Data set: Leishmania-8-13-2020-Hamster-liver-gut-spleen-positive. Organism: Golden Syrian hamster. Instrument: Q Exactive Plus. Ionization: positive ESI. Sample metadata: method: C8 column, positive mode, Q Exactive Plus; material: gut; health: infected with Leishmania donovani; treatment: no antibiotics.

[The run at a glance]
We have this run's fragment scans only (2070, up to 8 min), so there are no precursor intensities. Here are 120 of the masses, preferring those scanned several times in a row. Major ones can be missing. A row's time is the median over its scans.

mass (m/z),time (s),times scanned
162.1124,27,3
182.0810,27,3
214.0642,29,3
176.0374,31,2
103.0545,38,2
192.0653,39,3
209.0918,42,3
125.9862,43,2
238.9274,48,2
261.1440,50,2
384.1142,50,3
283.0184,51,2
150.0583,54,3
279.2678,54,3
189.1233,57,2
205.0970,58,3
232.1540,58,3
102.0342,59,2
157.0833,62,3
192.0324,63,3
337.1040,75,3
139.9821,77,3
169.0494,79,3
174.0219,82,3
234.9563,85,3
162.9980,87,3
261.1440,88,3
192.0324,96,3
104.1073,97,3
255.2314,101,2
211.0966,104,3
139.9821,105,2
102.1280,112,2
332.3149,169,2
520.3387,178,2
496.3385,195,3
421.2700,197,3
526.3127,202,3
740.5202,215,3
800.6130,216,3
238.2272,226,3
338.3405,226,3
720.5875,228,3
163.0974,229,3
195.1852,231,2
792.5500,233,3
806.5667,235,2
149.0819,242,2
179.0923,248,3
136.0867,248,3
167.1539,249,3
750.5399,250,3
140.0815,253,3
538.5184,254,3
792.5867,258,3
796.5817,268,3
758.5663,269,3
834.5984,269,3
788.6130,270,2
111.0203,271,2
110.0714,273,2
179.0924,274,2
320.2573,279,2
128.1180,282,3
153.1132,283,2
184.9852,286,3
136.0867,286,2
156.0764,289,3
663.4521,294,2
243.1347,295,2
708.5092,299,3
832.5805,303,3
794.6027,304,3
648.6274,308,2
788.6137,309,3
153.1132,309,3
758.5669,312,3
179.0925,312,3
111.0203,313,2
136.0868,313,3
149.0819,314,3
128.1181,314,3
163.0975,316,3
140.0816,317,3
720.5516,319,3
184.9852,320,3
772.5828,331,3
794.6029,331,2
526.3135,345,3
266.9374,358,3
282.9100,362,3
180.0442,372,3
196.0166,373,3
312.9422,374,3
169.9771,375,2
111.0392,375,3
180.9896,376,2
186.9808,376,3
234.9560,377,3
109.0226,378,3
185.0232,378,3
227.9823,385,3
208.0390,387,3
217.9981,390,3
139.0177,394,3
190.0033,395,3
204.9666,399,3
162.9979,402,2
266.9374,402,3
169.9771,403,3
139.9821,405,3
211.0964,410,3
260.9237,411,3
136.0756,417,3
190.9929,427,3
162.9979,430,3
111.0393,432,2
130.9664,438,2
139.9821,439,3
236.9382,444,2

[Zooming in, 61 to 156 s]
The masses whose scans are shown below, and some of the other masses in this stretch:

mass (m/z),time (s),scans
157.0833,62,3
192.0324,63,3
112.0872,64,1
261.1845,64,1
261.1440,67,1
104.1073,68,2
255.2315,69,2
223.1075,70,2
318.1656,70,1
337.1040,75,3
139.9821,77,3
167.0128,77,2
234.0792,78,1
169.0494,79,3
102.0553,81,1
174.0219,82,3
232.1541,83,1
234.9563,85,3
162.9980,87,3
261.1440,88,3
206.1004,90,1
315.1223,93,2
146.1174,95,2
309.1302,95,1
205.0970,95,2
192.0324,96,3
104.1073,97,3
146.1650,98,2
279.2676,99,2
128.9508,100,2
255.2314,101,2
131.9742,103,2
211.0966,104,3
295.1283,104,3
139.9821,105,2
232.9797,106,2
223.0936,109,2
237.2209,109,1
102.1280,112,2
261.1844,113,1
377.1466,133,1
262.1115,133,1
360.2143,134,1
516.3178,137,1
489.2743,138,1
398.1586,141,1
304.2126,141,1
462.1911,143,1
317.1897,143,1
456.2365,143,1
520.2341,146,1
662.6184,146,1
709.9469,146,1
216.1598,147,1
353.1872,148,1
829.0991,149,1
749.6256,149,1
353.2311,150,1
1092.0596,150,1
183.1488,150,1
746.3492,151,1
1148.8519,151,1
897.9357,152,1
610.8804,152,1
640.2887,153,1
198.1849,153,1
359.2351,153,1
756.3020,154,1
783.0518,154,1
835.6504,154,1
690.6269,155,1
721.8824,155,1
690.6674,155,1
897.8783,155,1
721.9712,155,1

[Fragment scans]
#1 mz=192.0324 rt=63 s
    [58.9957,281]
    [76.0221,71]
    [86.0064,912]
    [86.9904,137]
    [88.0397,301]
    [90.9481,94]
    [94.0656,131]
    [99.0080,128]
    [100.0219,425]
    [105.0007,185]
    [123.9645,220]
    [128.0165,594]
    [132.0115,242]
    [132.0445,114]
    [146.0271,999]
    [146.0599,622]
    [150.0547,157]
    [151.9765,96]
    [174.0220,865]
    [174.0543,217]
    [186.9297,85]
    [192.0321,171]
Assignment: Ion C6H10NO4S+, likely [M+H]+ of C6H9NO4S; structure open. Likely class: Carboxylic acids and derivatives.
Assigned peaks:
  58.9957 C2H3S+
  76.0221 C2H6NS+
  86.0064 C3H4NS+
  86.9904 C3H3OS+
  88.0397 C3H6NO2+
  94.0656 C6H8N+ (loss of H2O4S)
  99.0080 C4H3O3+ (loss of C2H7NOS)
  100.0219 C4H6NS+ (loss of C2H4O4)
  105.0007 C3H5O2S+ (loss of C3H5NO2)
  128.0165 C5H6NOS+ (loss of CH2O2 + H2O)
  132.0115 C4H6NO2S+ (loss of C2H4O2)
  146.0271 C5H8NO2S+ (loss of CH2O2)
  174.0220 C6H8NO3S+ (loss of H2O)
  192.0321 precursor
Ranked candidates for C6H9NO4S [M+H]+:
  2-(carboxymethyl)-1,3-thiazolidine-4-carboxylic acid, O=C(O)CC1NC(C(=O)O)CS1, p=0.19
  2-methyl-1,3-thiazolidine-2,4-dicarboxylic acid, CC1(C(=O)O)NC(C(=O)O)CS1, p=0.03
  not listed, p=0.78

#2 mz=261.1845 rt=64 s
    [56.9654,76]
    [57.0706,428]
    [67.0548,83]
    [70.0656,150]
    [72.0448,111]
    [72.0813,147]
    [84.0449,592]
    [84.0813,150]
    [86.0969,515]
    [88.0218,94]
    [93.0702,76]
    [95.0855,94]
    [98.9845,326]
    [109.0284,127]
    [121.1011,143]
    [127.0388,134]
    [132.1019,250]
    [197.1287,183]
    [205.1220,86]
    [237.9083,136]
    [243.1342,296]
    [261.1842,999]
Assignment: Mass differences fit C4H8 to 205.1220. Fragments with one fitting formula: 121.1011 C9H13+, 95.0855 C7H11+, 93.0702 C7H9+, 86.0969 C5H12N+, 84.0813 C5H10N+, 72.0813 C4H10N+, 70.0656 C4H8N+, 67.0548 C5H7+, 57.0706 C4H9+. Commonly read as 86.0969 (leucine or isoleucine immonium), 84.0813 (lysine or pipecolate immonium), 70.0656 (proline immonium), though other structures fit. No formula scored well. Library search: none.

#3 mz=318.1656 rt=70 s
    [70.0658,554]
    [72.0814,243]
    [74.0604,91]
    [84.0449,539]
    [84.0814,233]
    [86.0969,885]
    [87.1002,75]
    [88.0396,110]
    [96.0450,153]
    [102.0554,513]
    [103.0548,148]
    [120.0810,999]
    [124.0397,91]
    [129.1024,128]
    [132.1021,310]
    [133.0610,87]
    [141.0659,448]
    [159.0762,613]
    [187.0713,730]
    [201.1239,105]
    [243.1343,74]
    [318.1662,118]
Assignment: Ion C13H24N3O6+, likely [M+H]+ of C13H23N3O6; structure open.
Assigned peaks:
  70.0658 C4H8N+
  72.0814 C4H10N+
  74.0604 C3H8NO+
  84.0449 C4H6NO+
  84.0814 C5H10N+
  86.0969 C5H12N+
  88.0396 C3H6NO2+
  96.0450 C5H6NO+
  102.0554 C4H8NO2+
  103.0548 C8H7+
  120.0810 C8H10N+
  124.0397 C6H6NO2+
  129.1024 C6H13N2O+
  132.1021 C6H14NO2+
  133.0610 C4H9N2O3+
  141.0659 C6H9N2O2+
  159.0762 C6H11N2O3+
  187.0713 C7H11N2O4+
  201.1239 C9H17N2O3+
  243.1343 C11H19N2O4+ (loss of C2H5NO2)
  318.1662 precursor
Ranked candidates for C13H23N3O6 [M+H]+:
  Glu-Gly-Ile, CCC(C)C(NC(=O)CNC(=O)C(N)CCC(=O)O)C(=O)O, p=0.09
  Glu-Gly-Leu, CC(C)CC(NC(=O)CNC(=O)C(N)CCC(=O)O)C(=O)O, p=0.04
  Gly-Glu-Ile, CCC(C)C(NC(=O)C(CCC(=O)O)NC(=O)CN)C(=O)O, p=0.04
  Gly-Glu-Leu, CC(C)CC(NC(=O)C(CCC(=O)O)NC(=O)CN)C(=O)O, p=0.03
  not listed, p=0.80

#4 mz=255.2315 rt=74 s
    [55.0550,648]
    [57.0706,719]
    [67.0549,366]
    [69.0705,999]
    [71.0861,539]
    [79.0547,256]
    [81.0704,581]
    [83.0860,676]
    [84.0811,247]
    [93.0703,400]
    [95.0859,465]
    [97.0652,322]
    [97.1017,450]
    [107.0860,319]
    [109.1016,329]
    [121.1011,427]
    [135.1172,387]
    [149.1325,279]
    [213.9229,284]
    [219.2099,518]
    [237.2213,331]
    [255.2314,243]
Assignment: Level 2: 16-hydroxypalmitic acid | C16H32O3 | [M+H-H2O]+ | O=C(O)CCCCCCCCCCCCCCCO Chain isomers are possible.
Assigned peaks:
  55.0550 C4H7+
  57.0706 C4H9+
  67.0549 C5H7+
  69.0705 C5H9+
  71.0861 C5H11+
  79.0547 C6H7+
  81.0704 C6H9+
  83.0860 C6H11+
  93.0703 C7H9+
  95.0859 C7H11+
  97.0652 C6H9O+
  97.1017 C7H13+
  107.0860 C8H11+
  109.1016 C8H13+
  121.1011 C9H13+
  135.1172 C10H15+
  237.2213 C16H29O+ (loss of H2O)
  255.2314 precursor

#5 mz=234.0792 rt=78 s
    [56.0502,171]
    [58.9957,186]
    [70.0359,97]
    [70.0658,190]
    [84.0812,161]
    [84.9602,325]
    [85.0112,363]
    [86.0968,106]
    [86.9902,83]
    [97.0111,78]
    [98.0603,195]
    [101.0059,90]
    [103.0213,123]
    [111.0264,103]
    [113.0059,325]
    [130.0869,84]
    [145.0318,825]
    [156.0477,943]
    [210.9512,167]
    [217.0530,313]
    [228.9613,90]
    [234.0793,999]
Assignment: Ion formula C9H16NO4S+; adduct and structure open. Likely class: Carboxylic acids and derivatives.
Assigned peaks:
  56.0502 C3H6N+
  58.9957 C2H3S+
  70.0658 C4H8N+
  84.0812 C5H10N+
  85.0112 C4H5S+
  86.0968 C5H12N+
  86.9902 C3H3OS+
  97.0111 C5H5S+
  98.0603 C5H8NO+
  101.0059 C4H5OS+
  103.0213 C4H7OS+
  111.0264 C6H7S+
  113.0059 C5H5OS+
  130.0869 C6H12NO2+
  145.0318 C6H9O2S+ (loss of C3H7NO2)
  156.0477 C7H10NOS+ (loss of C2H6O3)
  217.0530 C9H13O4S+ (loss of NH3)
  234.0793 precursor

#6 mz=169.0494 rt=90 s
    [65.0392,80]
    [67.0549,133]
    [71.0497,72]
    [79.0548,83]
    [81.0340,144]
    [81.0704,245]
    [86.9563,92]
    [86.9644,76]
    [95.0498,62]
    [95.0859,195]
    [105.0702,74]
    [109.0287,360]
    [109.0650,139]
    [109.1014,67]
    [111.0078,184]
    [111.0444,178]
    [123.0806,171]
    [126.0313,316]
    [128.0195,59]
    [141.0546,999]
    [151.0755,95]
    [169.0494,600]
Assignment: Ion C8H9O4+, likely [M+H]+ of C8H8O4; structure open.
Assigned peaks:
  65.0392 C5H5+
  67.0549 C5H7+
  71.0497 C4H7O+ (loss of C4H2O3)
  79.0548 C6H7+ (loss of C2H2O4)
  81.0340 C5H5O+ (loss of C3H4O3)
  81.0704 C6H9+ (loss of C2O4)
  95.0498 C6H7O+ (loss of C2H2O3)
  109.0287 C6H5O2+ (loss of C2H4O2)
  111.0078 C5H3O3+ (loss of C3H6O)
  111.0444 C6H7O2+ (loss of C2H2O2)
  126.0313 C6H6O3+•
  141.0546 C7H9O3+ (loss of CO)
  169.0494 precursor

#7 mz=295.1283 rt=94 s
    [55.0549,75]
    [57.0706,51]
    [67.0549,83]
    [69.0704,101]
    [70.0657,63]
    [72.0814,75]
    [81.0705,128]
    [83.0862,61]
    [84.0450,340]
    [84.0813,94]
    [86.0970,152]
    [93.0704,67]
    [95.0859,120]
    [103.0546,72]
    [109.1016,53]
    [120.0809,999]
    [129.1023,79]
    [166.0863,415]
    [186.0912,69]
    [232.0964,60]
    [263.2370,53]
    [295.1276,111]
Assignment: Tentative: Glutamylphenylalanine (C14H18N2O5, [M+H]+), C(CC(N)C(=O)O)C(=O)NC(Cc1ccccc1)C(=O)O, or a close isomer.
Assigned peaks:
  84.0450 C4H6NO+
  93.0704 C7H9+
  103.0546 C8H7+
  120.0809 C8H10N+
  166.0863 C9H12NO2+
  186.0912 C12H12NO+
  232.0964 C13H14NO3+ (loss of CH5NO2)
  295.1276 precursor

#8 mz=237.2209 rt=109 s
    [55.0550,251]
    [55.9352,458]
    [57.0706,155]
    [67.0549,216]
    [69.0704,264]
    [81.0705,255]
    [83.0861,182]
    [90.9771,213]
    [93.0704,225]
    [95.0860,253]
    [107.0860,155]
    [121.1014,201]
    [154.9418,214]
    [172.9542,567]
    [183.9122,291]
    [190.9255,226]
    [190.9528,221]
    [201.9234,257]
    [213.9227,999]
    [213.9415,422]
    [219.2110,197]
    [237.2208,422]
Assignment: Mass differences fit H2O to 219.2110. Fragments with one fitting formula: 121.1014 C9H13+, 107.0860 C8H11+, 95.0860 C7H11+, 93.0704 C7H9+, 83.0861 C6H11+, 81.0705 C6H9+, 69.0704 C5H9+, 67.0549 C5H7+, 57.0706 C4H9+, 55.0550 C4H7+. No formula scored well. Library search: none.

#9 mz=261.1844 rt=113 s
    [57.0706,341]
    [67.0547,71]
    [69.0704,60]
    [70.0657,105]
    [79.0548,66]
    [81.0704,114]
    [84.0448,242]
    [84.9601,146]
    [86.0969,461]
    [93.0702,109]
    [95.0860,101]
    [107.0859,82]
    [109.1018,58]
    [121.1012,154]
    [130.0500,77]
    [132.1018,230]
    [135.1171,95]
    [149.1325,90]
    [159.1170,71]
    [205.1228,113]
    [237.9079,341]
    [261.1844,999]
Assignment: Mass differences fit C4H8 to 205.1228. Fragments with one fitting formula: 159.1170 C12H15+, 149.1325 C11H17+, 135.1171 C10H15+, 121.1012 C9H13+, 109.1018 C8H13+, 107.0859 C8H11+, 95.0860 C7H11+, 93.0702 C7H9+, 86.0969 C5H12N+, 81.0704 C6H9+, 79.0548 C6H7+, 70.0657 C4H8N+, 69.0704 C5H9+, 67.0547 C5H7+, 57.0706 C4H9+. Commonly read as 86.0969 (leucine or isoleucine immonium), 70.0657 (proline immonium), though other structures fit. No formula scored well. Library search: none.

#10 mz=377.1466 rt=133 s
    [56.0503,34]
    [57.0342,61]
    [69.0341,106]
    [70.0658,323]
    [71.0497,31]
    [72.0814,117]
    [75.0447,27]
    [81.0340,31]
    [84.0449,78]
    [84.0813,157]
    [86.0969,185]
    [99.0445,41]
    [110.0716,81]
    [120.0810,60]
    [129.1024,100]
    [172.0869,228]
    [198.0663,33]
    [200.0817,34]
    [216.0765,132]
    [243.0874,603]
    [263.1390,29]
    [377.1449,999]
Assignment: [M+H]+ of C17H20N4O6, probably Riboflavin, Cc1cc2nc3c(=O)[nH]c(=O)nc-3n(CC(O)C(O)C(O)CO)c2cc1C.
Assigned peaks:
  56.0503 C3H6N+
  57.0342 C3H5O+
  69.0341 C4H5O+
  70.0658 C4H8N+
  71.0497 C4H7O+
  72.0814 C4H10N+
  75.0447 C3H7O2+
  81.0340 C5H5O+
  84.0449 C4H6NO+
  84.0813 C5H10N+
  86.0969 C5H12N+
  99.0445 C5H7O2+
  110.0716 C5H8N3+
  120.0810 C8H10N+
  129.1024 C6H13N2O+
  172.0869 C10H10N3+
  198.0663 C11H8N3O+
  200.0817 C11H10N3O+
  216.0765 C11H10N3O2+
  263.1390 C14H19N2O3+
  377.1449 precursor
Ranked candidates for C17H20N4O6 [M+H]+:
  Riboflavin, Cc1cc2nc3c(=O)[nH]c(=O)nc-3n(CC(O)C(O)C(O)CO)c2cc1C, p=0.89
  not listed, p=0.11

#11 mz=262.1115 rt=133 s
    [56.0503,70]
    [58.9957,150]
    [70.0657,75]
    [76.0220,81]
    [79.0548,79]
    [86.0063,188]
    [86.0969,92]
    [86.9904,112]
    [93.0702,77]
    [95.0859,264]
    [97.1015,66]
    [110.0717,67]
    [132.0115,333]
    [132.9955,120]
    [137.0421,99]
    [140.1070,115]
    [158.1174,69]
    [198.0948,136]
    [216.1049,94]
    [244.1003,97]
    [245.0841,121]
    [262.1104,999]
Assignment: Ion C11H20NO4S+, likely [M+H]+ of C11H19NO4S; structure open. Likely class: Carboxylic acids and derivatives.
Assigned peaks:
  56.0503 C3H6N+
  58.9957 C2H3S+
  70.0657 C4H8N+
  76.0220 C2H6NS+
  79.0548 C6H7+
  86.0063 C3H4NS+
  86.0969 C5H12N+
  86.9904 C3H3OS+
  93.0702 C7H9+
  95.0859 C7H11+
  97.1015 C7H13+
  132.0115 C4H6NO2S+
  132.9955 C4H5O3S+
  137.0421 C8H9S+
  140.1070 C8H14NO+
  158.1174 C8H16NO2+
  198.0948 C10H16NOS+ (loss of CH2O2 + H2O)
  216.1049 C10H18NO2S+ (loss of CH2O2)
  244.1003 C11H18NO3S+ (loss of H2O)
  245.0841 C11H17O4S+ (loss of NH3)
  262.1104 precursor
Ranked candidates for C11H19NO4S [M+H]+:
  O=C(O)CCCCCCC1NC(C(=O)O)CS1 (in silico), p=0.18
  not listed, p=0.82

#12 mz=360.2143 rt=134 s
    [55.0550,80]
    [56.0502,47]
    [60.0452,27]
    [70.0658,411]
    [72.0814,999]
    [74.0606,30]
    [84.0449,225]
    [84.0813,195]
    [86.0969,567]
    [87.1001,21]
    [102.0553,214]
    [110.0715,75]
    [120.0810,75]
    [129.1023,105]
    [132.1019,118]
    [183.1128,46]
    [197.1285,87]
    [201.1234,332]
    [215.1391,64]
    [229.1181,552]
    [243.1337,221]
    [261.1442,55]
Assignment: Ion formula probably C16H30N3O6+. This scan alone may not settle the call.
Assigned peaks:
  55.0550 C4H7+
  56.0502 C3H6N+
  70.0658 C4H8N+
  72.0814 C4H10N+
  84.0449 C4H6NO+
  84.0813 C5H10N+
  86.0969 C5H12N+
  102.0553 C4H8NO2+
  110.0715 C5H8N3+
  120.0810 C8H10N+
  129.1023 C6H13N2O+
  132.1019 C6H14NO2+
  183.1128 C9H15N2O2+
  197.1285 C10H17N2O2+
  201.1234 C9H17N2O3+
  215.1391 C10H19N2O3+
  229.1181 C10H17N2O4+
  243.1337 C11H19N2O4+
  261.1442 C11H21N2O5+ (loss of C5H9NO)
Ranked candidates for C16H29N3O6 [M+H]+:
  Ile-Asp-Ile, CCC(C)C(N)C(=O)NC(CC(=O)O)C(=O)NC(C(=O)O)C(C)CC, p=0.06
  Leu-Asp-Ile, CCC(C)C(NC(=O)C(CC(=O)O)NC(=O)C(N)CC(C)C)C(=O)O, p=0.04
  Ile-Asp-Leu, CCC(C)C(N)C(=O)NC(CC(=O)O)C(=O)NC(CC(C)C)C(=O)O, p=0.03
  not listed, p=0.87

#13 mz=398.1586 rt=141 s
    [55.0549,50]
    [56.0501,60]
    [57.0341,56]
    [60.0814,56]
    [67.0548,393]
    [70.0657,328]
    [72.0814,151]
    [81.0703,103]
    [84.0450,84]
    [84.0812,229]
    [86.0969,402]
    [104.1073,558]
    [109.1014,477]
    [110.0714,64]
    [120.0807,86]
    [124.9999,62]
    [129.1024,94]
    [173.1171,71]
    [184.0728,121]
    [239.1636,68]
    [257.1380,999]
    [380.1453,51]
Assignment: Fragments with one fitting formula: 120.0807 C8H10N+, 110.0714 C5H8N3+, 109.1014 C8H13+, 104.1073 C5H14NO+, 86.0969 C5H12N+, 84.0812 C5H10N+, 84.0450 C4H6NO+, 81.0703 C6H9+, 72.0814 C4H10N+, 70.0657 C4H8N+, 67.0548 C5H7+, 60.0814 C3H10N+, 57.0341 C3H5O+, 56.0501 C3H6N+, 55.0549 C4H7+. Commonly read as 104.1073 (choline), 84.0812 (lysine or pipecolate immonium), 70.0657 (proline immonium), though other structures fit. No formula scored well. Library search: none.

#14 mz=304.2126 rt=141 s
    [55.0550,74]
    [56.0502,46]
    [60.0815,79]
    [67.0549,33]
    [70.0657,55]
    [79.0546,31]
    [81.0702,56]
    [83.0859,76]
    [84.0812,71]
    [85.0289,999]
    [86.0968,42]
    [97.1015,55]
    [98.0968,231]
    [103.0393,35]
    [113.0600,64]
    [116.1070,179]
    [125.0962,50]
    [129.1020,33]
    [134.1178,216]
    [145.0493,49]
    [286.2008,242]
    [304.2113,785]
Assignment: Level 3: CAR 8:0;O | C15H29NO5 | [M+H]+. The places of the oxygens and of any double bond are not determined.
Assigned peaks:
  55.0550 C4H7+
  56.0502 C3H6N+
  60.0815 C3H10N+
  70.0657 C4H8N+
  81.0702 C6H9+
  83.0859 C6H11+
  84.0812 C5H10N+
  85.0289 C4H5O2+
  86.0968 C5H12N+
  97.1015 C7H13+
  98.0968 C6H12N+
  113.0600 C6H9O2+
  116.1070 C6H14NO+
  125.0962 C8H13O+
  134.1178 C6H16NO2+
  145.0493 C6H9O4+
  286.2008 C15H28NO4+ (loss of H2O)
  304.2113 precursor

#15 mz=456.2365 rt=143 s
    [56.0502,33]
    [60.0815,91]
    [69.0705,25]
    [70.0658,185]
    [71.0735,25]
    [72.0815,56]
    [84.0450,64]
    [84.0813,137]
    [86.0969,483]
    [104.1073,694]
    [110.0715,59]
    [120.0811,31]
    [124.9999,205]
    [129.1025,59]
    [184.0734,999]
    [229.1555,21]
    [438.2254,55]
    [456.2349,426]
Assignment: Level 3: related to LPC 10:0, with +CO2 (+43.9898 Da). Formula C19H38NO9P, [M+H]+. Likely change: a carboxyl group added. The scaffold is a hypothesis.
Assigned peaks:
  60.0815 C3H10N+
  70.0658 C4H8N+
  72.0815 C4H10N+
  84.0813 C5H10N+
  86.0969 C5H12N+
  104.1073 C5H14NO+
  124.9999 C2H6O4P+
  184.0734 C5H15NO4P+
  438.2254 C19H37NO8P+ (loss of H2O)
  456.2349 precursor

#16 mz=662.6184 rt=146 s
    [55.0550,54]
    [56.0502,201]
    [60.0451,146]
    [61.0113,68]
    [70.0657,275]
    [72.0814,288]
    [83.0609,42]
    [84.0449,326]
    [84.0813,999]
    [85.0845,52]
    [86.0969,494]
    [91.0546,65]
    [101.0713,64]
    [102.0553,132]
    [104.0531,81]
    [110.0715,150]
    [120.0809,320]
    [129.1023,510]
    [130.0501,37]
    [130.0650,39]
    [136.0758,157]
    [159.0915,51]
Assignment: Fragments with one fitting formula: 159.0915 C10H11N2+, 120.0809 C8H10N+, 102.0553 C4H8NO2+, 101.0713 C4H9N2O+, 91.0546 C7H7+, 86.0969 C5H12N+, 84.0813 C5H10N+, 84.0449 C4H6NO+, 72.0814 C4H10N+, 70.0657 C4H8N+, 60.0451 C2H6NO+, 56.0502 C3H6N+, 55.0550 C4H7+. Commonly read as 120.0809 (phenylalanine immonium), 86.0969 (leucine or isoleucine immonium), 84.0813 (lysine or pipecolate immonium), though other structures fit. Formula candidates: C41H80N3O3+ 0.08. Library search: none.

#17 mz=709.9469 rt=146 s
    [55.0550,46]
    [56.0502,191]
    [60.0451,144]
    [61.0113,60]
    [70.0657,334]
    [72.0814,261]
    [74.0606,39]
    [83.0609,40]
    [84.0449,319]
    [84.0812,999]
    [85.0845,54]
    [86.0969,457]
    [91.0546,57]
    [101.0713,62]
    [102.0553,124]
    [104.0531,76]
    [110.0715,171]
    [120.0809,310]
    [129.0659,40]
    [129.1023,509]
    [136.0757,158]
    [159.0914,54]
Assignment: Fragments with one fitting formula: 159.0914 C10H11N2+, 120.0809 C8H10N+, 102.0553 C4H8NO2+, 101.0713 C4H9N2O+, 91.0546 C7H7+, 86.0969 C5H12N+, 84.0812 C5H10N+, 84.0449 C4H6NO+, 72.0814 C4H10N+, 70.0657 C4H8N+, 60.0451 C2H6NO+, 56.0502 C3H6N+. Commonly read as 120.0809 (phenylalanine immonium), 86.0969 (leucine or isoleucine immonium), 84.0812 (lysine or pipecolate immonium), though other structures fit. No formula scored well. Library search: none.

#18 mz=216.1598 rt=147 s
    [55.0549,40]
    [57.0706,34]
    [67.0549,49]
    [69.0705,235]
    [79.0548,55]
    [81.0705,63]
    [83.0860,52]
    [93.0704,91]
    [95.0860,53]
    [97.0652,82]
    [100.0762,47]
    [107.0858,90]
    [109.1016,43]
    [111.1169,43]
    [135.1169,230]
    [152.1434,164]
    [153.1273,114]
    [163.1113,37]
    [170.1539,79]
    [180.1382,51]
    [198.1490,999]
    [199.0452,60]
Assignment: Ion C11H22NO3+, likely [M+H]+ of C11H21NO3; structure open.
Assigned peaks:
  55.0549 C4H7+
  67.0549 C5H7+
  69.0705 C5H9+
  79.0548 C6H7+
  81.0705 C6H9+
  83.0860 C6H11+
  93.0704 C7H9+
  95.0860 C7H11+
  97.0652 C6H9O+
  100.0762 C5H10NO+
  107.0858 C8H11+
  109.1016 C8H13+
  111.1169 C8H15+
  135.1169 C10H15+
  152.1434 C10H18N+ (loss of CH2O2 + H2O)
  153.1273 C10H17O+ (loss of CH5NO2)
  170.1539 C10H20NO+ (loss of CH2O2)
  180.1382 C11H18NO+ (loss of 2 H2O)
  198.1490 C11H20NO2+ (loss of H2O)

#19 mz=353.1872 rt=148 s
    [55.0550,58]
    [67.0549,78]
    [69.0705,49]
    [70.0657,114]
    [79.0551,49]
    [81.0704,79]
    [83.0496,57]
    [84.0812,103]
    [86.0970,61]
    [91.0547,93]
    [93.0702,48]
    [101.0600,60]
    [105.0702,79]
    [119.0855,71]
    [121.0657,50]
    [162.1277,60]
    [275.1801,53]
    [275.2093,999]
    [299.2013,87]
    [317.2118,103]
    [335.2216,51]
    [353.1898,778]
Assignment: Ion formula probably C16H30N2NaO3S+. Another ion of the same compound would help confirm this.
Assigned peaks:
  55.0550 C4H7+
  67.0549 C5H7+
  69.0705 C5H9+
  70.0657 C4H8N+
  79.0551 C6H7+
  81.0704 C6H9+
  83.0496 C5H7O+
  84.0812 C5H10N+
  86.0970 C5H12N+
  91.0547 C7H7+
  93.0702 C7H9+
  101.0600 C5H9O2+
  105.0702 C8H9+
  119.0855 C9H11+
  121.0657 C8H9O+
  162.1277 C11H16N+
  275.2093 C15H28N2NaO+ (loss of CH2O2S)
  353.1898 precursor

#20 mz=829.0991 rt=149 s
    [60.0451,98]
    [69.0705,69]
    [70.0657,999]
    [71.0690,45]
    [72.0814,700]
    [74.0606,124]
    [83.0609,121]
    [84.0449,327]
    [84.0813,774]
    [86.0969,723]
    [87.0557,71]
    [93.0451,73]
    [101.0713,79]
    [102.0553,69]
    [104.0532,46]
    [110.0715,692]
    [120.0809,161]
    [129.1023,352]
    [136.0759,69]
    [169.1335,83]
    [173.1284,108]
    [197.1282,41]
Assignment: Fragments with one fitting formula: 120.0809 C8H10N+, 102.0553 C4H8NO2+, 101.0713 C4H9N2O+, 93.0451 C5H5N2+, 87.0557 C3H7N2O+, 86.0969 C5H12N+, 84.0813 C5H10N+, 84.0449 C4H6NO+, 83.0609 C4H7N2+, 74.0606 C3H8NO+, 72.0814 C4H10N+, 70.0657 C4H8N+, 69.0705 C5H9+, 60.0451 C2H6NO+. Commonly read as 120.0809 (phenylalanine immonium), 86.0969 (leucine or isoleucine immonium), 84.0813 (lysine or pipecolate immonium), though other structures fit. No formula scored well. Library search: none.

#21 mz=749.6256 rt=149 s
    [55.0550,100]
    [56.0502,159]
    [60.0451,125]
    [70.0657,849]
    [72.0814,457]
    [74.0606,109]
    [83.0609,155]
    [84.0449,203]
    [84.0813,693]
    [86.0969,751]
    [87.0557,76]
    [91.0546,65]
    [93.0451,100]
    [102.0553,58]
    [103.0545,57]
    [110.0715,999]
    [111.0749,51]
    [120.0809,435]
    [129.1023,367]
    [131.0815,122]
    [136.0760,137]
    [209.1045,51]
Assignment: Fragments with one fitting formula: 131.0815 C5H11N2O2+, 120.0809 C8H10N+, 103.0545 C8H7+, 102.0553 C4H8NO2+, 93.0451 C5H5N2+, 91.0546 C7H7+, 87.0557 C3H7N2O+, 86.0969 C5H12N+, 84.0813 C5H10N+, 84.0449 C4H6NO+, 83.0609 C4H7N2+, 74.0606 C3H8NO+, 72.0814 C4H10N+, 70.0657 C4H8N+, 60.0451 C2H6NO+, 56.0502 C3H6N+, 55.0550 C4H7+. Commonly read as 120.0809 (phenylalanine immonium), 86.0969 (leucine or isoleucine immonium), 84.0813 (lysine or pipecolate immonium), though other structures fit. No formula scored well. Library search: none.

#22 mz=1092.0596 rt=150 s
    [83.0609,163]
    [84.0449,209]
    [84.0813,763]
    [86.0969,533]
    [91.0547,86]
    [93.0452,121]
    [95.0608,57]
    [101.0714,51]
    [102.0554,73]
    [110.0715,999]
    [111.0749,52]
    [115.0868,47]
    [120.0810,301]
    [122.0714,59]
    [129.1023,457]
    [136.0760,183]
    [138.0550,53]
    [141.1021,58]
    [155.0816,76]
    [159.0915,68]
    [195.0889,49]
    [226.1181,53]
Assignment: Fragments with one fitting formula: 159.0915 C10H11N2+, 122.0714 C6H8N3+, 120.0810 C8H10N+, 102.0554 C4H8NO2+, 101.0714 C4H9N2O+, 95.0608 C5H7N2+, 93.0452 C5H5N2+, 91.0547 C7H7+, 86.0969 C5H12N+, 84.0813 C5H10N+, 84.0449 C4H6NO+, 83.0609 C4H7N2+. Commonly read as 120.0810 (phenylalanine immonium), 86.0969 (leucine or isoleucine immonium), 84.0813 (lysine or pipecolate immonium), though other structures fit. No formula scored well. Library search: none.

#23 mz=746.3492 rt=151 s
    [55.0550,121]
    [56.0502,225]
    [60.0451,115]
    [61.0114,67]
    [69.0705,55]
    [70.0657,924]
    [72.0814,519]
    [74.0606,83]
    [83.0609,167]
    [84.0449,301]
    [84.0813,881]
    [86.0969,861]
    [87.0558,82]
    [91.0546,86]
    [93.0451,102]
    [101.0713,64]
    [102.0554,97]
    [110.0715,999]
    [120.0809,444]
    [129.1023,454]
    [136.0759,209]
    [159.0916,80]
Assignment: Fragments with one fitting formula: 159.0916 C10H11N2+, 120.0809 C8H10N+, 102.0554 C4H8NO2+, 101.0713 C4H9N2O+, 93.0451 C5H5N2+, 91.0546 C7H7+, 87.0558 C3H7N2O+, 86.0969 C5H12N+, 84.0813 C5H10N+, 84.0449 C4H6NO+, 83.0609 C4H7N2+, 74.0606 C3H8NO+, 72.0814 C4H10N+, 70.0657 C4H8N+, 69.0705 C5H9+, 60.0451 C2H6NO+, 56.0502 C3H6N+, 55.0550 C4H7+. Commonly read as 120.0809 (phenylalanine immonium), 86.0969 (leucine or isoleucine immonium), 84.0813 (lysine or pipecolate immonium), though other structures fit. No formula scored well. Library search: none.

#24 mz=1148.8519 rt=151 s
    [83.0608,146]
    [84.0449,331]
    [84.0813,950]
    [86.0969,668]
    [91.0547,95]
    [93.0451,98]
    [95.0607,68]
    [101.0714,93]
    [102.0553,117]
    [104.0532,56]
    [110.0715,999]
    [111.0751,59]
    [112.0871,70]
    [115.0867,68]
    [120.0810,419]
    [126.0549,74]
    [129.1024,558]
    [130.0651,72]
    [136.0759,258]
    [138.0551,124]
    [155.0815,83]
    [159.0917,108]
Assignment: Fragments with one fitting formula: 159.0917 C10H11N2+, 130.0651 C9H8N+, 120.0810 C8H10N+, 115.0867 C5H11N2O+, 112.0871 C5H10N3+, 102.0553 C4H8NO2+, 101.0714 C4H9N2O+, 95.0607 C5H7N2+, 93.0451 C5H5N2+, 91.0547 C7H7+, 86.0969 C5H12N+, 84.0813 C5H10N+, 84.0449 C4H6NO+, 83.0608 C4H7N2+. Commonly read as 120.0810 (phenylalanine immonium), 86.0969 (leucine or isoleucine immonium), 84.0813 (lysine or pipecolate immonium), though other structures fit. No formula scored well. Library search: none.

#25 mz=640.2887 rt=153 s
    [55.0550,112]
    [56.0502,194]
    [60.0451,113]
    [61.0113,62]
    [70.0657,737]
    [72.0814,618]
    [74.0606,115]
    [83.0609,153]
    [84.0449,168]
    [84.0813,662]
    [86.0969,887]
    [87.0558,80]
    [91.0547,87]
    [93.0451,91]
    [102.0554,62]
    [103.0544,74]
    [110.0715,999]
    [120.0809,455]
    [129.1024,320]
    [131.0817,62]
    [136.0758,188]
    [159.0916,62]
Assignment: Fragments with one fitting formula: 159.0916 C10H11N2+, 131.0817 C5H11N2O2+, 120.0809 C8H10N+, 103.0544 C8H7+, 102.0554 C4H8NO2+, 93.0451 C5H5N2+, 91.0547 C7H7+, 87.0558 C3H7N2O+, 86.0969 C5H12N+, 84.0813 C5H10N+, 84.0449 C4H6NO+, 83.0609 C4H7N2+, 74.0606 C3H8NO+, 72.0814 C4H10N+, 70.0657 C4H8N+, 60.0451 C2H6NO+, 56.0502 C3H6N+, 55.0550 C4H7+. Commonly read as 120.0809 (phenylalanine immonium), 84.0813 (lysine or pipecolate immonium), 84.0449 (glutamate or glutamine fragment), though other structures fit. No formula scored well. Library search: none.

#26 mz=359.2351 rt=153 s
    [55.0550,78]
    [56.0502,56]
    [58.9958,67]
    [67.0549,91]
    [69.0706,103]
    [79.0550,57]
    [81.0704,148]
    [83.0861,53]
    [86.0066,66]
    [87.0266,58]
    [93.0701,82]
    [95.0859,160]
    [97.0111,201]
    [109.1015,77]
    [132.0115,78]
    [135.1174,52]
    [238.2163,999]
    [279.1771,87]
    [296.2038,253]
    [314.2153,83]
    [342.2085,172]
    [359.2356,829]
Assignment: Level 4: C18H34N2O3S | [M+H]+.
Assigned peaks:
  55.0550 C4H7+
  56.0502 C3H6N+
  58.9958 C2H3S+
  67.0549 C5H7+
  69.0706 C5H9+
  79.0550 C6H7+
  81.0704 C6H9+
  83.0861 C6H11+
  86.0066 C3H4NS+
  87.0266 C4H7S+
  93.0701 C7H9+
  95.0859 C7H11+
  97.0111 C5H5S+
  109.1015 C8H13+
  132.0115 C4H6NO2S+
  135.1174 C10H15+
  238.2163 C15H28NO+
  279.1771 C17H27OS+
  296.2038 C17H30NOS+ (loss of CH5NO2)
  314.2153 C17H32NO2S+ (loss of CH3NO)
  359.2356 precursor

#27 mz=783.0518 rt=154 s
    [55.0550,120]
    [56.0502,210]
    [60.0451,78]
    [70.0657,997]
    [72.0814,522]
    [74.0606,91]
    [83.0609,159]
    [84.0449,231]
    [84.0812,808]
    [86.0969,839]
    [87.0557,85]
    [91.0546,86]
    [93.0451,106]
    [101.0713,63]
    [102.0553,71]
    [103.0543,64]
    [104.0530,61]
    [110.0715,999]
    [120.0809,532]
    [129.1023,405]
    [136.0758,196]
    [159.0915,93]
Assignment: Fragments with one fitting formula: 159.0915 C10H11N2+, 120.0809 C8H10N+, 103.0543 C8H7+, 102.0553 C4H8NO2+, 101.0713 C4H9N2O+, 93.0451 C5H5N2+, 91.0546 C7H7+, 87.0557 C3H7N2O+, 86.0969 C5H12N+, 84.0812 C5H10N+, 84.0449 C4H6NO+, 83.0609 C4H7N2+, 74.0606 C3H8NO+, 72.0814 C4H10N+, 70.0657 C4H8N+, 60.0451 C2H6NO+, 56.0502 C3H6N+, 55.0550 C4H7+. Commonly read as 120.0809 (phenylalanine immonium), 86.0969 (leucine or isoleucine immonium), 84.0812 (lysine or pipecolate immonium), though other structures fit. No formula scored well. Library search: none.

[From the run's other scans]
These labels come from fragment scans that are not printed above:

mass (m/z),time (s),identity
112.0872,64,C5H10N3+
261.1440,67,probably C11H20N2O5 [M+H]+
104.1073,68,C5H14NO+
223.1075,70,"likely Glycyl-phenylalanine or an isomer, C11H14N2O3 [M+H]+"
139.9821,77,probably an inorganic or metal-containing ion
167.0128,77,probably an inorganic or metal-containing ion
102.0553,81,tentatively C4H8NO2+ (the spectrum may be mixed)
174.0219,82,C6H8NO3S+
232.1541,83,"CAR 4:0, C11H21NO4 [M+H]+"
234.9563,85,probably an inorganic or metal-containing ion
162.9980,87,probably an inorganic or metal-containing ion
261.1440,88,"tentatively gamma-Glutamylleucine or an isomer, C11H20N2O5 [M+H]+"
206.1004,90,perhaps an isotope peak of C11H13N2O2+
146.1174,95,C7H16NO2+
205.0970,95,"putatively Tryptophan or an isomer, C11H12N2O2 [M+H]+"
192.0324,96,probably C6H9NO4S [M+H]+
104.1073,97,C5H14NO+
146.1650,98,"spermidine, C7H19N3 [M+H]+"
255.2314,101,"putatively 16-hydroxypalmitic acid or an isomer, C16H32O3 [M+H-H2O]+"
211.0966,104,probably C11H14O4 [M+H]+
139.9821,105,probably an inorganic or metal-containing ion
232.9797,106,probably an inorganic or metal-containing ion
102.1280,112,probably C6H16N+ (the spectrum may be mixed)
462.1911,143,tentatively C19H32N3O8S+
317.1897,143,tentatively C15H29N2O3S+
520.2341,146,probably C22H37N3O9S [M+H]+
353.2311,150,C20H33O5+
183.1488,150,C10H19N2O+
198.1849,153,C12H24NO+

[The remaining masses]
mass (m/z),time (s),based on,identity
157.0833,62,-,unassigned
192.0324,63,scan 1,probably C6H9NO4S [M+H]+
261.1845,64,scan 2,unassigned
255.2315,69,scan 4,"putatively 16-hydroxypalmitic acid or an isomer, C16H32O3 [M+H-H2O]+"
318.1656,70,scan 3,probably C13H23N3O6 [M+H]+
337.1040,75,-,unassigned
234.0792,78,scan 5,C9H16NO4S+
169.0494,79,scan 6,probably C8H8O4 [M+H]+
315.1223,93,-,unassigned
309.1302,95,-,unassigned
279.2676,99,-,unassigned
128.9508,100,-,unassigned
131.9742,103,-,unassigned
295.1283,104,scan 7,"tentatively Glutamylphenylalanine or an isomer, C14H18N2O5 [M+H]+"
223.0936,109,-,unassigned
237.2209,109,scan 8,unassigned
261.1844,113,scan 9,unassigned
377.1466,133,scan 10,"likely Riboflavin, C17H20N4O6 [M+H]+"
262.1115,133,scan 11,probably C11H19NO4S [M+H]+
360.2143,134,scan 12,tentatively C16H30N3O6+
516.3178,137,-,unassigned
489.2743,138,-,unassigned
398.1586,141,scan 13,unassigned
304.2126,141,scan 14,"CAR 8:0;O, C15H29NO5 [M+H]+"
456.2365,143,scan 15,probably C19H38NO9P [M+H]+
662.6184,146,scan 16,unassigned
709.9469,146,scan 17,unassigned
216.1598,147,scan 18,probably C11H21NO3 [M+H]+
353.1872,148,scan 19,tentatively C16H30N2NaO3S+
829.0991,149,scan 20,unassigned
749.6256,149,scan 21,unassigned
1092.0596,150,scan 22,unassigned
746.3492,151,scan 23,unassigned
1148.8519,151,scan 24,unassigned
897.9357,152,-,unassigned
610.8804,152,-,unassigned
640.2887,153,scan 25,unassigned
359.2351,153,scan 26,probably C18H34N2O3S [M+H]+
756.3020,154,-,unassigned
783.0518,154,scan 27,unassigned
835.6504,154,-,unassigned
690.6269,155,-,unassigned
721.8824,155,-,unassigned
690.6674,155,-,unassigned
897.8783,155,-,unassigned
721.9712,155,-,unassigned